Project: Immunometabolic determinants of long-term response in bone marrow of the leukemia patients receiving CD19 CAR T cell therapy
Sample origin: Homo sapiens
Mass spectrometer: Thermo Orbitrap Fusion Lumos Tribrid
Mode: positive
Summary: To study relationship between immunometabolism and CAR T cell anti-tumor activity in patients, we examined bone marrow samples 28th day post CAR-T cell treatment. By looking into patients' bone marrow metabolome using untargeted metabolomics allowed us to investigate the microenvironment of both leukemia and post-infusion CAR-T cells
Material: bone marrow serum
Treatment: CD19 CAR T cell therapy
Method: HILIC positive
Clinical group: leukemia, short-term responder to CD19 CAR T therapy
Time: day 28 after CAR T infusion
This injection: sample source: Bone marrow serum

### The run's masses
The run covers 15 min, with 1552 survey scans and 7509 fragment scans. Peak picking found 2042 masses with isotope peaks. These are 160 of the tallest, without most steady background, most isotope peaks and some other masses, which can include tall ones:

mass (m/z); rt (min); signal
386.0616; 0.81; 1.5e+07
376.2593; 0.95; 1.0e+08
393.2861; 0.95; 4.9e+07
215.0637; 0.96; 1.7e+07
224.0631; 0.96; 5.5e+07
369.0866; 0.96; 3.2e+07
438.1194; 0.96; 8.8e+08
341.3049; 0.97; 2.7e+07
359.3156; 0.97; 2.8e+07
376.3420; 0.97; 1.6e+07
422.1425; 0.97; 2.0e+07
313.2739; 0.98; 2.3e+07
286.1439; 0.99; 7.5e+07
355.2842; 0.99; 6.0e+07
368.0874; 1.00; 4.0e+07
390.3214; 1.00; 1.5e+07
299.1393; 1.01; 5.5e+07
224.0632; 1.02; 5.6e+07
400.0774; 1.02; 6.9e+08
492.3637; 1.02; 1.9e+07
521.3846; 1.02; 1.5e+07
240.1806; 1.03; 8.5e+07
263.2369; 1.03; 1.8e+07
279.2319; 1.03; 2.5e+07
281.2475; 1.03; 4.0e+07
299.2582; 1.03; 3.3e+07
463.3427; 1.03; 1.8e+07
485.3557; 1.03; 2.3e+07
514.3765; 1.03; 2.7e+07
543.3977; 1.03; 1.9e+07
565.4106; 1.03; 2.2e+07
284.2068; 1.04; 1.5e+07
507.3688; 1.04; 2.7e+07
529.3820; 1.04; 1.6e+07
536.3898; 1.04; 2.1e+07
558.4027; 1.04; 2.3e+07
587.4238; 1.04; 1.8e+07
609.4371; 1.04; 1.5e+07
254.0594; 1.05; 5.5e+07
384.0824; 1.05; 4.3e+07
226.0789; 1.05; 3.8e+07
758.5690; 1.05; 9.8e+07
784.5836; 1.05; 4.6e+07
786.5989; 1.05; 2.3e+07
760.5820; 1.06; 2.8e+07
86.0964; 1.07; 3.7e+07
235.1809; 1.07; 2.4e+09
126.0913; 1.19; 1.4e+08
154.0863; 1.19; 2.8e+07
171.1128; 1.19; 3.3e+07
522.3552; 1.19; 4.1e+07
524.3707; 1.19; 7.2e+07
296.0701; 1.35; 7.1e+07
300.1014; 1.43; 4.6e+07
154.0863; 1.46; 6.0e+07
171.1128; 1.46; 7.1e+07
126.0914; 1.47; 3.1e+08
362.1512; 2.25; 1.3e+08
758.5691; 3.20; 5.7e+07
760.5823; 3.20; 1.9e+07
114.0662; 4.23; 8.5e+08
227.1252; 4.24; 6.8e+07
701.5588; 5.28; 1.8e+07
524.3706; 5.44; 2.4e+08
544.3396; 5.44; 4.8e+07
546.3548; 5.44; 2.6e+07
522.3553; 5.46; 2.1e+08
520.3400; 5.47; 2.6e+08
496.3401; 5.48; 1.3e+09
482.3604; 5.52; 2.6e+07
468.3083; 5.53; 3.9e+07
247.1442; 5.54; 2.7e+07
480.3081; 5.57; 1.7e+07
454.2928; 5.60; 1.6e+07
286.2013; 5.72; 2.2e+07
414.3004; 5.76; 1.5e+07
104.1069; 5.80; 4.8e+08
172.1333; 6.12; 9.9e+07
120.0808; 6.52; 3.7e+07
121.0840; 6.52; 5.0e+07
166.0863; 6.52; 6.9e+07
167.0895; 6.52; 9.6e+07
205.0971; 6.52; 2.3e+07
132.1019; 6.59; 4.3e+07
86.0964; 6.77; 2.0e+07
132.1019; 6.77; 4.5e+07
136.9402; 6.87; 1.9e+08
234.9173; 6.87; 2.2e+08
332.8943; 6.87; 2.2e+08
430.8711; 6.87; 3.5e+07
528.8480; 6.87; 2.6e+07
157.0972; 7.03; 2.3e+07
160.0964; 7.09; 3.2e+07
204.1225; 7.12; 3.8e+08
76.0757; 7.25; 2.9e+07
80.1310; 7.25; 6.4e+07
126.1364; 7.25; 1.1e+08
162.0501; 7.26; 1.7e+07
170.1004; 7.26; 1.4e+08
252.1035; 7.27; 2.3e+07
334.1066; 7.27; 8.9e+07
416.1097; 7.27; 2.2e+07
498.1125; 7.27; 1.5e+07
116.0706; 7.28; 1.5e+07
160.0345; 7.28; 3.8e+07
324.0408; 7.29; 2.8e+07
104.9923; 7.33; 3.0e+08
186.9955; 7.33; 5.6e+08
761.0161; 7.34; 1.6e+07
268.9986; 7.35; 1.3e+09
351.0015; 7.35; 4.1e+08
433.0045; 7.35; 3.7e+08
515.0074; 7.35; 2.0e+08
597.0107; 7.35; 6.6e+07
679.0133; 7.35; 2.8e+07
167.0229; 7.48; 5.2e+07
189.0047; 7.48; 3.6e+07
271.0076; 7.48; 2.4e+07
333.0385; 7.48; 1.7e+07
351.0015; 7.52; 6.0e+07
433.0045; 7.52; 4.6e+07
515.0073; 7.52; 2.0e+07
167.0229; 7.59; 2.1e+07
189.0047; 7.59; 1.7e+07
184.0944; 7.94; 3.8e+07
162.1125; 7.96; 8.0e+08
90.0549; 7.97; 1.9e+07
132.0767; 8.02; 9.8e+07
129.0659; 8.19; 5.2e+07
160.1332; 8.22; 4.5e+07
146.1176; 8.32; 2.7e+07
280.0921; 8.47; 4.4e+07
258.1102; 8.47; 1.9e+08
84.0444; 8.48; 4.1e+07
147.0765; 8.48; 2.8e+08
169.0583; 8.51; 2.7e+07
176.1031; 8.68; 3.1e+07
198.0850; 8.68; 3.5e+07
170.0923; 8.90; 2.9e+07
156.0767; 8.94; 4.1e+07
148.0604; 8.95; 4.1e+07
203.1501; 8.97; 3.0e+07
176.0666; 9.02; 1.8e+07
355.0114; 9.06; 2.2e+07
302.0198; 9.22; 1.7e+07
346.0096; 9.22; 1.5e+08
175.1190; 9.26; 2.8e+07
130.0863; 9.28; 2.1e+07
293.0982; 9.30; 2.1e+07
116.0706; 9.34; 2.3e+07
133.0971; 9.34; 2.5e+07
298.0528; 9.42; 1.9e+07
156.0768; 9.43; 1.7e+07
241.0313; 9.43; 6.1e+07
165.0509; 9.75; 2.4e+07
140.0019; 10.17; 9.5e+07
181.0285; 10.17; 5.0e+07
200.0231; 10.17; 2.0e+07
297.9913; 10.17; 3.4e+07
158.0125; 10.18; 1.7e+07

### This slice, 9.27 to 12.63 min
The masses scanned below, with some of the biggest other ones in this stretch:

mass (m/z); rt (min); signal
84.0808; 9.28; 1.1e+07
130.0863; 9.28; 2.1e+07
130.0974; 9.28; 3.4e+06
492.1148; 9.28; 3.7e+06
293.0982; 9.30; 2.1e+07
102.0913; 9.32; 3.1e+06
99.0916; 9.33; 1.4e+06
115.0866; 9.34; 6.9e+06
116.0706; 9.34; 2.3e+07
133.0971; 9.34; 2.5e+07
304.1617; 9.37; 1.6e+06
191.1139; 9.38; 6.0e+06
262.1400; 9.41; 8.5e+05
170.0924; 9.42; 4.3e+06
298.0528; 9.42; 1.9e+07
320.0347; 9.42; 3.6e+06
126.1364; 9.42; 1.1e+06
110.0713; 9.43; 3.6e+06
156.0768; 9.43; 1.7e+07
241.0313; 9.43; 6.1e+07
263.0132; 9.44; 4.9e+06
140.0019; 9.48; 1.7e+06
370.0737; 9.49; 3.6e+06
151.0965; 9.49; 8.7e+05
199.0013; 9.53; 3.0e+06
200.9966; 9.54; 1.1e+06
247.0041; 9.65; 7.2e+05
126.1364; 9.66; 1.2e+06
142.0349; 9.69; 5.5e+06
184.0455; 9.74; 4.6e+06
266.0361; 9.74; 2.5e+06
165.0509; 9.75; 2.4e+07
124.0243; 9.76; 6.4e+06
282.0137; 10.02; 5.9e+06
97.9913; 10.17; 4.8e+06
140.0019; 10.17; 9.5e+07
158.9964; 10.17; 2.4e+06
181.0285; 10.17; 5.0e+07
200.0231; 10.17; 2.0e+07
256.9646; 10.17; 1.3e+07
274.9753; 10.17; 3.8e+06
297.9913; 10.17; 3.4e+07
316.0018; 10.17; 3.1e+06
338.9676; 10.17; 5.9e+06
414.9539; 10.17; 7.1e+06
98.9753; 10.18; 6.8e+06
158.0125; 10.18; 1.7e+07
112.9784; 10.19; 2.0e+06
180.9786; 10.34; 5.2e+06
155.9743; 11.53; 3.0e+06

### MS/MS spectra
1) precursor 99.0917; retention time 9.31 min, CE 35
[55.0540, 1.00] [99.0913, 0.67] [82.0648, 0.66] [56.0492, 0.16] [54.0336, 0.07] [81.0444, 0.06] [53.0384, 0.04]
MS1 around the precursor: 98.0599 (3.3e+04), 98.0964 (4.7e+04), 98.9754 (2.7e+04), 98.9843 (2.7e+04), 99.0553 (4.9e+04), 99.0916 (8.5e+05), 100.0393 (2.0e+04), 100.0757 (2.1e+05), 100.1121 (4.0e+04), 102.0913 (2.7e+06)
Composition C5H11N2+; not identified further. Estimated probability 1.00. Likely class: Organonitrogen compounds.
Assigned peaks:
  m/z 53.0384 C4H5+ (loss of CH6N2)
  m/z 54.0336 C3H4N+ (loss of C2H7N)
  m/z 55.0540 C4H7+ (loss of CH4N2)
  m/z 56.0492 C3H6N+ (loss of C2H5N)
  m/z 82.0648 C5H8N+ (loss of NH3)
  m/z 99.0913 C5H11N2+ precursor

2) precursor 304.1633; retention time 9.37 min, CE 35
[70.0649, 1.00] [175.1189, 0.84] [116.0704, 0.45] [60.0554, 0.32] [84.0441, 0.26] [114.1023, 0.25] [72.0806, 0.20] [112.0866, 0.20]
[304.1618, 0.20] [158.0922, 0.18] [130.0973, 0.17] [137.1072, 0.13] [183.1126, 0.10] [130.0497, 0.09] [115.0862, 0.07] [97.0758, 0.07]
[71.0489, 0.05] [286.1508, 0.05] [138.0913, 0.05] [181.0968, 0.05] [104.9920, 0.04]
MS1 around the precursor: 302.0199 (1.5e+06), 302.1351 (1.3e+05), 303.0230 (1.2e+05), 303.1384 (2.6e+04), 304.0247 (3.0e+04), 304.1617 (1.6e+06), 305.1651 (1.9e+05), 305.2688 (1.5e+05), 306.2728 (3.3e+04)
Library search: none. No confident formula. Small ions: 158.0922 C6H12N3O2+, 138.0913 C8H12NO+, 137.1072 C8H13N2+, 130.0973 C5H12N3O+, 130.0497 C5H8NO3+, 116.0704 C5H10NO2+, 115.0862 C5H11N2O+, 114.1023 C5H12N3+, 112.0866 C5H10N3+, 97.0758 C5H9N2+, 84.0441 C4H6NO+, 72.0806 C4H10N+, 71.0489 C4H7O+, 70.0649 C4H8N+. Possible markers: 84.0441 (glutamate or glutamine fragment), 70.0649 (proline immonium).

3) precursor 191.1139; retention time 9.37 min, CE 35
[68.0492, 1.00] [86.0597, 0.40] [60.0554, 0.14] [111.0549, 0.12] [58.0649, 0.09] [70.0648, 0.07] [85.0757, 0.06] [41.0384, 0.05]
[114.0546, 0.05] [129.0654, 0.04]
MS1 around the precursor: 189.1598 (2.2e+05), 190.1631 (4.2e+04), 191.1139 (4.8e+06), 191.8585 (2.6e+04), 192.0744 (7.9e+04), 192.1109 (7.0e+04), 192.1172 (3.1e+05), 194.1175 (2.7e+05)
[M+H]+ of C6H14N4O3; best candidate, uncertain: gamma-Hydroxy-arginine, N=C(N)NCC(O)CC(N)C(=O)O. Estimated probability 0.64. Likely class: Carboxylic acids and derivatives.
Ranked candidates for C6H14N4O3 [M+H]+:
  gamma-Hydroxy-arginine, N=C(N)NCC(O)CC(N)C(=O)O, p=64%
  other, p=36%
Assigned peaks:
  m/z 41.0384 C3H5+
  m/z 58.0649 C3H8N+
  m/z 68.0492 C4H6N+
  m/z 70.0648 C4H8N+
  m/z 85.0757 C4H9N2+
  m/z 86.0597 C4H8NO+
  m/z 111.0549 C5H7N2O+
  m/z 114.0546 C5H8NO2+ (loss of CH7N3O)
  m/z 129.0654 C5H9N2O2+ (loss of CH6N2O)

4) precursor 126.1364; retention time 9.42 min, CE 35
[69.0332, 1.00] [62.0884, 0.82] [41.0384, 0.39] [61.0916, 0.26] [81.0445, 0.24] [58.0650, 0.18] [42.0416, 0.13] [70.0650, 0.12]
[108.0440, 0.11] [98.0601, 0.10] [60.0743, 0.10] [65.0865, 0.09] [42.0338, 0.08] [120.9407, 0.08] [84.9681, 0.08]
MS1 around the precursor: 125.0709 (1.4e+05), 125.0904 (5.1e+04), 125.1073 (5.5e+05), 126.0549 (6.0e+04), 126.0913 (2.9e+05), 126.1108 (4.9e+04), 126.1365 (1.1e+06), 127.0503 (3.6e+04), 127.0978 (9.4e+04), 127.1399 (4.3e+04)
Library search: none. No confident formula.

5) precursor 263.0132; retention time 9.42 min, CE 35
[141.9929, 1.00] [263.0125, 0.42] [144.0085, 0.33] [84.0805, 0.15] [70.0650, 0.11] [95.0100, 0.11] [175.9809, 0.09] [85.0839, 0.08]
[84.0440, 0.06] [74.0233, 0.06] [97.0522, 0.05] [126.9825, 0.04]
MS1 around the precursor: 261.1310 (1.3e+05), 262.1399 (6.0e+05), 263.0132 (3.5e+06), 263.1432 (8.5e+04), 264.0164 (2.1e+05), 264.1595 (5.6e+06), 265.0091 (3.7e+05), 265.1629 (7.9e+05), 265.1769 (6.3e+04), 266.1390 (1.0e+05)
[M+Na]+ of C6H12N2O4S2, probably Cystine, NC(CSSCC(N)C(=O)O)C(=O)O. Estimated probability 0.85. Likely class: Carboxylic acids and derivatives.
Ranked candidates for C6H12N2O4S2 [M+Na]+:
  Cystine, NC(CSSCC(N)C(=O)O)C(=O)O, p=85%
  other, p=15%
Assigned peaks:
  m/z 70.0650 C4H8N+
  m/z 74.0233 C2H4NO2+
  m/z 84.0440 C4H6NO+
  m/z 84.0805 C5H10N+
  m/z 95.0100 C3H4NaO2+
  m/z 126.9825 C3H4NaO2S+
  m/z 141.9929 C3H5NNaO2S+
  m/z 144.0085 C3H7NNaO2S+
  m/z 175.9809 C3H7NNaO2S2+ (loss of C3H5NO2)
  m/z 263.0125 C6H12N2NaO4S2+ precursor

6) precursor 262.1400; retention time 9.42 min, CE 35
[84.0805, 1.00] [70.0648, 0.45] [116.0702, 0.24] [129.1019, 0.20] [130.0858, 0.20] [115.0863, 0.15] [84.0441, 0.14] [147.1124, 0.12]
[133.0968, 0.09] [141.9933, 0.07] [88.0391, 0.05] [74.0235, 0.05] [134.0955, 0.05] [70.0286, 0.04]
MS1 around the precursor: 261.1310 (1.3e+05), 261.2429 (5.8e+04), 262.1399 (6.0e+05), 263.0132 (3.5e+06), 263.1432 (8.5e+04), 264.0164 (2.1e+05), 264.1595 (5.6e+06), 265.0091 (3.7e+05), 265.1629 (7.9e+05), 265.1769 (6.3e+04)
Likely formula C10H19N3O5 ([M+H]+, ion C10H20N3O5+). Estimated probability 0.98. Likely class: Carboxylic acids and derivatives.
Ranked candidates for C10H19N3O5 [M+H]+:
  N5-((S)-4-Amino-1-carboxybutyl)-glutamine, NCCCC(NC(=O)CCC(N)C(=O)O)C(=O)O, p=18%
  other, p=82%
Assigned peaks:
  m/z 70.0286 C3H4NO+
  m/z 70.0648 C4H8N+
  m/z 74.0235 C2H4NO2+
  m/z 84.0441 C4H6NO+
  m/z 84.0805 C5H10N+
  m/z 88.0391 C3H6NO2+
  m/z 115.0863 C5H11N2O+
  m/z 116.0702 C5H10NO2+
  m/z 129.1019 C6H13N2O+
  m/z 130.0858 C6H12NO2+
  m/z 133.0968 C5H13N2O2+
  m/z 134.0955 C9H12N+
  m/z 147.1124 C6H15N2O2+

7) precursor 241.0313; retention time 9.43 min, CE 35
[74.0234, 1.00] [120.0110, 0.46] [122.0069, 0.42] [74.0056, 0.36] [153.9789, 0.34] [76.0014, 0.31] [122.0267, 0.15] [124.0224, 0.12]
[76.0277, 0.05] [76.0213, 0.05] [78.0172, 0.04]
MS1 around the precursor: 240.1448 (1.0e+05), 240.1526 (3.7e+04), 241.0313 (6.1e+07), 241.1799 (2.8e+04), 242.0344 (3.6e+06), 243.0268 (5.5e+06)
Appears at about the same time as scan 5, and the two masses fit one molecule, C6H12N2O4S2, as [M+Na]+ there and [M+H]+ here. [M+H]+ of C6H12N2O4S2, probably Cystine, NC(CSSCC(N)C(=O)O)C(=O)O. Estimated probability 0.88. Likely class: Carboxylic acids and derivatives.
Ranked candidates for C6H12N2O4S2 [M+H]+:
  Cystine, NC(CSSCC(N)C(=O)O)C(=O)O, p=88%
  other, p=12%
Assigned peaks:
  m/z 74.0056 C2H4NS+
  m/z 74.0234 C2H4NO2+
  m/z 76.0213 C2H6NS+
  m/z 120.0110 C3H6NO2S+
  m/z 122.0267 C3H8NO2S+

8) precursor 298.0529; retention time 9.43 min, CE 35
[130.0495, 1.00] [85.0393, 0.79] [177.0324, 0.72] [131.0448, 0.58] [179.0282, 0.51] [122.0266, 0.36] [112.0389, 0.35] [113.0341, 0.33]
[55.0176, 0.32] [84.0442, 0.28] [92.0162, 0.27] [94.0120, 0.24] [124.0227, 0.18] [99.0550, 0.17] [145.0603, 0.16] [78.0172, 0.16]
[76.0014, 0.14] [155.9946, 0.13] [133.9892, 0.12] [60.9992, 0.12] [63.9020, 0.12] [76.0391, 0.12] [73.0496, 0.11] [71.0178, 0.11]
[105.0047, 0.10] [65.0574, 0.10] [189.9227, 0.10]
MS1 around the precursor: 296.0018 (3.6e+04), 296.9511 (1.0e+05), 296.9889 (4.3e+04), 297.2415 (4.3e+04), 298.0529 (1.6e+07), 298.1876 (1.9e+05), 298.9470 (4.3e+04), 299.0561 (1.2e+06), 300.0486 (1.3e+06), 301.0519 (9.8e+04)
[M+H]+ of C8H15N3O5S2; probably Cystinylglycine, NC(CSSCC(N)C(=O)NCC(=O)O)C(=O)O or a near isomer. Estimated probability 0.78. Likely class: Carboxylic acids and derivatives. Another ion of the same compound would help confirm this.
Assigned peaks:
  m/z 55.0176 C3H3O+
  m/z 76.0391 C2H6NO2+
  m/z 84.0442 C4H6NO+
  m/z 85.0393 C3H5N2O+
  m/z 92.0162 C2H6NOS+
  m/z 99.0550 C4H7N2O+
  m/z 112.0389 C5H6NO2+
  m/z 113.0341 C4H5N2O2+
  m/z 122.0266 C3H8NO2S+
  m/z 124.0227 C2H6NO5+
  m/z 130.0495 C5H8NO3+
  m/z 131.0448 C4H7N2O3+
  m/z 145.0603 C5H9N2O3+
  m/z 177.0324 C5H9N2O3S+

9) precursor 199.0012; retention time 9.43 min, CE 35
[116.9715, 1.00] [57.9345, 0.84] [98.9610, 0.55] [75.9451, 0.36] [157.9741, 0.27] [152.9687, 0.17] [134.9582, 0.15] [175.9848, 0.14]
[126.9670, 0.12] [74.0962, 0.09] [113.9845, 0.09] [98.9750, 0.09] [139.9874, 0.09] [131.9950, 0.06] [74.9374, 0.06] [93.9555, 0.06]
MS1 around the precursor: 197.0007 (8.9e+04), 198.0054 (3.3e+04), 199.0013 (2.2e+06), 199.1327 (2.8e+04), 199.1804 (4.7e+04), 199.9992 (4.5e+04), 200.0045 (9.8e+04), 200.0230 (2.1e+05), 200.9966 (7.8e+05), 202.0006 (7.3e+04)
Reads as inorganic or metal-containing ion. Estimated probability 0.80.

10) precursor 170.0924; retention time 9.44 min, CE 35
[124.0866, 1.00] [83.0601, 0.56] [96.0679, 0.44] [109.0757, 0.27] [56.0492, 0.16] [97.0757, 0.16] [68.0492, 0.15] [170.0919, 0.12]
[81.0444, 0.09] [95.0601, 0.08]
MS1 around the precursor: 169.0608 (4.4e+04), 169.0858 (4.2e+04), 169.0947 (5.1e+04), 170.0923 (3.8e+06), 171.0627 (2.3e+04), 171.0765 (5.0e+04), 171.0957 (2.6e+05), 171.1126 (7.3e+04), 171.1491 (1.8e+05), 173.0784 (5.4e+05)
[M+H]+ of C7H11N3O2, probably 1-Methyl-L-histidine, Cn1cnc(CC(N)C(=O)O)c1. Estimated probability 0.88. Likely class: Carboxylic acids and derivatives.
Ranked candidates for C7H11N3O2 [M+H]+:
  1-Methyl-L-histidine, Cn1cnc(CC(N)C(=O)O)c1, p=88%
  other, p=12%
Assigned peaks:
  m/z 56.0492 C3H6N+
  m/z 68.0492 C4H6N+
  m/z 81.0444 C4H5N2+ (*c1cn(C)cn1)
  m/z 83.0601 C4H7N2+ (*c1cn(C)cn1)
  m/z 95.0601 C5H7N2+ (*Cc1cn(C)cn1)
  m/z 97.0757 C5H9N2+ (*Cc1cn(C)cn1)
  m/z 109.0757 C6H9N2+ (loss of CH3NO2)
  m/z 124.0866 C6H10N3+ (loss of CH2O2)
  m/z 170.0919 C7H12N3O2+ precursor

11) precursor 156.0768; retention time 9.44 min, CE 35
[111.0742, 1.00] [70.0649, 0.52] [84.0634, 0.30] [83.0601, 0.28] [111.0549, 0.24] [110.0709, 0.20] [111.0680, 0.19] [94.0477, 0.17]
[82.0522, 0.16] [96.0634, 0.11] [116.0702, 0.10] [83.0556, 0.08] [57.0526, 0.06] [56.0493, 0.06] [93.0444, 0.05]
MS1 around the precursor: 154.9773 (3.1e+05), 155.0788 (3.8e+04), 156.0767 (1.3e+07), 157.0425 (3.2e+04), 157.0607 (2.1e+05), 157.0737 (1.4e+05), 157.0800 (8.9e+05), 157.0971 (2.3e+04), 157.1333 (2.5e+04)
Composition C6H10N3O2+; not identified further. Some main peaks are unassigned, so the spectrum may be mixed.

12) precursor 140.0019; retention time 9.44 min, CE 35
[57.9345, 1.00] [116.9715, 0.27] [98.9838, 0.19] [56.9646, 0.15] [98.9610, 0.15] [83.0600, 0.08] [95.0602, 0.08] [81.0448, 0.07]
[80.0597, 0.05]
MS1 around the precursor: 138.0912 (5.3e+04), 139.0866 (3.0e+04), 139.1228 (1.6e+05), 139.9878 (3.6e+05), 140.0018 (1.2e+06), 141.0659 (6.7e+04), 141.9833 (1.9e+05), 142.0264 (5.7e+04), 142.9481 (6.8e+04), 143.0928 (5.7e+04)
Reads as inorganic or metal-containing ion. Estimated probability 0.80.

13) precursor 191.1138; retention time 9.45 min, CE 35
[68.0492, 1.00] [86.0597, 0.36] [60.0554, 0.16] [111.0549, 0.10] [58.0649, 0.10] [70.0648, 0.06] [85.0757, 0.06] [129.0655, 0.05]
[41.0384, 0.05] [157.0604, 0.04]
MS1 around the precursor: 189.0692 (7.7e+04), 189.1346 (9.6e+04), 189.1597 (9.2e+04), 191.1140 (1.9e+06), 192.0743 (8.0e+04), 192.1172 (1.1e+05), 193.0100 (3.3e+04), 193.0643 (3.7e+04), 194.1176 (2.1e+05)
[M+H]+ of C6H14N4O3; best candidate, uncertain: gamma-Hydroxy-arginine, N=C(N)NCC(O)CC(N)C(=O)O. Estimated probability 0.63. Likely class: Carboxylic acids and derivatives.
Ranked candidates for C6H14N4O3 [M+H]+:
  gamma-Hydroxy-arginine, N=C(N)NCC(O)CC(N)C(=O)O, p=63%
  other, p=37%
Assigned peaks:
  m/z 41.0384 C3H5+
  m/z 58.0649 C3H8N+
  m/z 68.0492 C4H6N+
  m/z 70.0648 C4H8N+
  m/z 85.0757 C4H9N2+
  m/z 86.0597 C4H8NO+
  m/z 111.0549 C5H7N2O+
  m/z 129.0655 C5H9N2O2+ (loss of CH6N2O)

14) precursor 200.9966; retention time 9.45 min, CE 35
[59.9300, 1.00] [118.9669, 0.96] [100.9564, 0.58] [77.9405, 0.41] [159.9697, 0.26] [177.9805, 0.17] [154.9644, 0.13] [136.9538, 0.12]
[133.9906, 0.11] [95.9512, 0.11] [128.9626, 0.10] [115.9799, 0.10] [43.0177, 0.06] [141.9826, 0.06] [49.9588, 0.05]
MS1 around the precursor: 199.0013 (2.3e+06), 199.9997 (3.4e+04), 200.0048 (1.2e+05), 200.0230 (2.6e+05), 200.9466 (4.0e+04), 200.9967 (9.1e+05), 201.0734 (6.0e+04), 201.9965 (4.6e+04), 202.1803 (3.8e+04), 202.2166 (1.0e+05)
Reads as inorganic or metal-containing ion. Estimated probability 0.80.

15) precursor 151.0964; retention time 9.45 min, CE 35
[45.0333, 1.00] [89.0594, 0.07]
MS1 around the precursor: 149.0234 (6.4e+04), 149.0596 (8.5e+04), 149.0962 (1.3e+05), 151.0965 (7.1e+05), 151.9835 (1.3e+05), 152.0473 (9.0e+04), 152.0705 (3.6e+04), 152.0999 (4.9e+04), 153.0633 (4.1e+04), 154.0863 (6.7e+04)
[M+H]+ of C6H14O4, probably Triethylene glycol, OCCOCCOCCO. Estimated probability 0.77. Likely class: Organooxygen compounds.
Ranked candidates for C6H14O4 [M+H]+:
  Triethylene glycol, OCCOCCOCCO, p=77%
  other, p=23%
Assigned peaks:
  m/z 45.0333 C2H5O+
  m/z 89.0594 C4H9O2+ (*CCOCCO)

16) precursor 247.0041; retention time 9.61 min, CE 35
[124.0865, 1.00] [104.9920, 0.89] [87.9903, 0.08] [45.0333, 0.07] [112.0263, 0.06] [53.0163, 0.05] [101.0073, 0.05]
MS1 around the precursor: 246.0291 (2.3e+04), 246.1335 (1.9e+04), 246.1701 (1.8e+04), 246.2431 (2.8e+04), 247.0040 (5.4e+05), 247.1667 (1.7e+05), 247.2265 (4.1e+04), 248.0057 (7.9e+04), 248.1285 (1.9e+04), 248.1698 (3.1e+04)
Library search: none. No confident formula. Small ions: 45.0333 C2H5O+.

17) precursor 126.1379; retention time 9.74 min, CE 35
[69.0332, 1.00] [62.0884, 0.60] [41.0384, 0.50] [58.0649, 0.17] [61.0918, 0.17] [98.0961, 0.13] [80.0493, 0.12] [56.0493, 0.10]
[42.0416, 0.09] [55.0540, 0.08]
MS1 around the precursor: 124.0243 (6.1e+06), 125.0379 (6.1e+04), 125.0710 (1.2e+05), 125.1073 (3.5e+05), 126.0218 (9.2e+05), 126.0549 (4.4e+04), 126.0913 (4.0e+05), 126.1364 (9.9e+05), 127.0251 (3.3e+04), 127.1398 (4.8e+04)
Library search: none. No confident formula. The spectrum may be mixed.

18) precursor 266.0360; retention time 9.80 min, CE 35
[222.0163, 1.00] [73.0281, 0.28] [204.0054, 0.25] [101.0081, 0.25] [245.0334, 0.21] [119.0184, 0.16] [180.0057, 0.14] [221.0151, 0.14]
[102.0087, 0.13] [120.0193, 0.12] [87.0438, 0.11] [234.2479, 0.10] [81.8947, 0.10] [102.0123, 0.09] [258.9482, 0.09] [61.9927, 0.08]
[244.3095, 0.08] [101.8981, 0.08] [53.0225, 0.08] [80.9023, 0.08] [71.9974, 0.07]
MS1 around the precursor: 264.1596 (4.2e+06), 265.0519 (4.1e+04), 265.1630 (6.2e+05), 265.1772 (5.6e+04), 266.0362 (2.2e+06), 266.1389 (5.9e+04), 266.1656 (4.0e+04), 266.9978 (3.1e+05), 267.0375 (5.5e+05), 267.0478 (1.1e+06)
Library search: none. No confident formula.

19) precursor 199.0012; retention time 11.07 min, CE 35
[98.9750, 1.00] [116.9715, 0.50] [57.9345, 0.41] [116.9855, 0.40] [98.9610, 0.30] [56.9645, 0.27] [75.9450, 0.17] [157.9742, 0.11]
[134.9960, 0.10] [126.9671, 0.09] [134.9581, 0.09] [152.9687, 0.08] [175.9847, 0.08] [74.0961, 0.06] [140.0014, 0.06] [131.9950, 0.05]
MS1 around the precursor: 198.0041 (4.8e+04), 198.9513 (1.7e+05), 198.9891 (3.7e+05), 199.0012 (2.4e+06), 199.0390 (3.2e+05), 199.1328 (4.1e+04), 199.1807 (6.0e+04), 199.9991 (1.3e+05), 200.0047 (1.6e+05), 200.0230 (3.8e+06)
Reads as inorganic or metal-containing ion. Estimated probability 0.80.

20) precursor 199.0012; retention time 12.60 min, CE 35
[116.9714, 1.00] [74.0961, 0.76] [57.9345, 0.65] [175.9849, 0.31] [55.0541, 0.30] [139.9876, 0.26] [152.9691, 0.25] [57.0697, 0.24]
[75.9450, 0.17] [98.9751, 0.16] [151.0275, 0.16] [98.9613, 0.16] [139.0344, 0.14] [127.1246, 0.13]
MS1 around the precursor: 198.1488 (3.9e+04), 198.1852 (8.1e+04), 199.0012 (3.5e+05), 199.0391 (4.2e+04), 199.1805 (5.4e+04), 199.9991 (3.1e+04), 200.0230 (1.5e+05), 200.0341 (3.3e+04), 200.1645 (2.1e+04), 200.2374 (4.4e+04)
Reads as inorganic or metal-containing ion. Estimated probability 0.80.

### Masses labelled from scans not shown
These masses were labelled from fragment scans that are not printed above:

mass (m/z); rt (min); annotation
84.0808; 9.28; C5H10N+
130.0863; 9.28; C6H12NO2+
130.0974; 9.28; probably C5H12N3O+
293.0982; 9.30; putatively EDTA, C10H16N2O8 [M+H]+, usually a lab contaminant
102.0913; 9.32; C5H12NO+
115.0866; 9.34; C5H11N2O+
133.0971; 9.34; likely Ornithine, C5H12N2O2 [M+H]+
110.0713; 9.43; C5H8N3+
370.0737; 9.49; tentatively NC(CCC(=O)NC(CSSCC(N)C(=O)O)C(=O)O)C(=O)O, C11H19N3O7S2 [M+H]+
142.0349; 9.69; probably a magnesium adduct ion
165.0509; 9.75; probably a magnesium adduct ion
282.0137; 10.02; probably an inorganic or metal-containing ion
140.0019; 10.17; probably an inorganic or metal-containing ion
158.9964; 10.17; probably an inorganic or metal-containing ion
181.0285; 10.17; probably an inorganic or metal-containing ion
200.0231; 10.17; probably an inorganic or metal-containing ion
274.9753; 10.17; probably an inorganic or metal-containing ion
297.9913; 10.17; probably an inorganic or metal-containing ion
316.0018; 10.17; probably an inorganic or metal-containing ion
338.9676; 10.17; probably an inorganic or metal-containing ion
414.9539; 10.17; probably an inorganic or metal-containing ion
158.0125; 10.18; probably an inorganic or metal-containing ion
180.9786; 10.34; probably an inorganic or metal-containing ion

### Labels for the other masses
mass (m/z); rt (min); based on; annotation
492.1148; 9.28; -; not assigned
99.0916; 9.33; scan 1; C5H11N2+
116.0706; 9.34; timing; probably [M+H-NH3]+ of the molecule that gives 133.0971 (likely Ornithine)
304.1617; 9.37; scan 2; not assigned
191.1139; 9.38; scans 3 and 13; tentatively gamma-Hydroxy-arginine, C6H14N4O3 [M+H]+
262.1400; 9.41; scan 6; probably C10H19N3O5 [M+H]+
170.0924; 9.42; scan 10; likely 1-Methyl-L-histidine, C7H11N3O2 [M+H]+
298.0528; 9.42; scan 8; likely Cystinylglycine or an isomer, C8H15N3O5S2 [M+H]+
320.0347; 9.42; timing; probably [M+Na]+ of the molecule that gives 298.0528 (likely Cystinylglycine or an isomer)
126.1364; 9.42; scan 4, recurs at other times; not assigned (perhaps background, or a peak's tail)
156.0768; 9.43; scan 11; probably C6H10N3O2+ (the spectrum may be mixed)
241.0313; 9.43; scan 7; likely Cystine, C6H12N2O4S2 [M+H]+
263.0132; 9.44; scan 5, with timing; probably [M+Na]+ of the molecule that gives 241.0313 (likely Cystine)
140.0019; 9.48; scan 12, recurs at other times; probably an inorganic or metal-containing ion (perhaps background, or a peak's tail)
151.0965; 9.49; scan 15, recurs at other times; likely Triethylene glycol, C6H14O4 [M+H]+, usually a lab contaminant (perhaps background, or a peak's tail)
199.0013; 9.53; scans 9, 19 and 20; probably an inorganic or metal-containing ion
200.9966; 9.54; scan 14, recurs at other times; probably an inorganic or metal-containing ion (perhaps background, or a peak's tail)
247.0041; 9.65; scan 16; not assigned
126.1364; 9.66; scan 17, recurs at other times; not assigned (perhaps background, or a peak's tail)
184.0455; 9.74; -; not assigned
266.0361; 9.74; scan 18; not assigned
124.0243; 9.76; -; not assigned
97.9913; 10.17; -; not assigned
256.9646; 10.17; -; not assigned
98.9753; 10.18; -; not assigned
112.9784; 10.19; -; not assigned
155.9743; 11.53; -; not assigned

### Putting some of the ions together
- At 9.34 min, 2 masses probably come from one molecule, likely Ornithine (C5H12N2O2): 133.0971 [M+H]+ and 116.0706 [M+H-NH3]+.
- At 9.42 min, 2 masses probably come from one molecule, likely Cystinylglycine or an isomer (C8H15N3O5S2): 298.0528 [M+H]+ and 320.0347 [M+Na]+.
- At 9.43 min, 2 masses probably come from one molecule, likely Cystine (C6H12N2O4S2): 241.0313 [M+H]+ and 263.0132 [M+Na]+.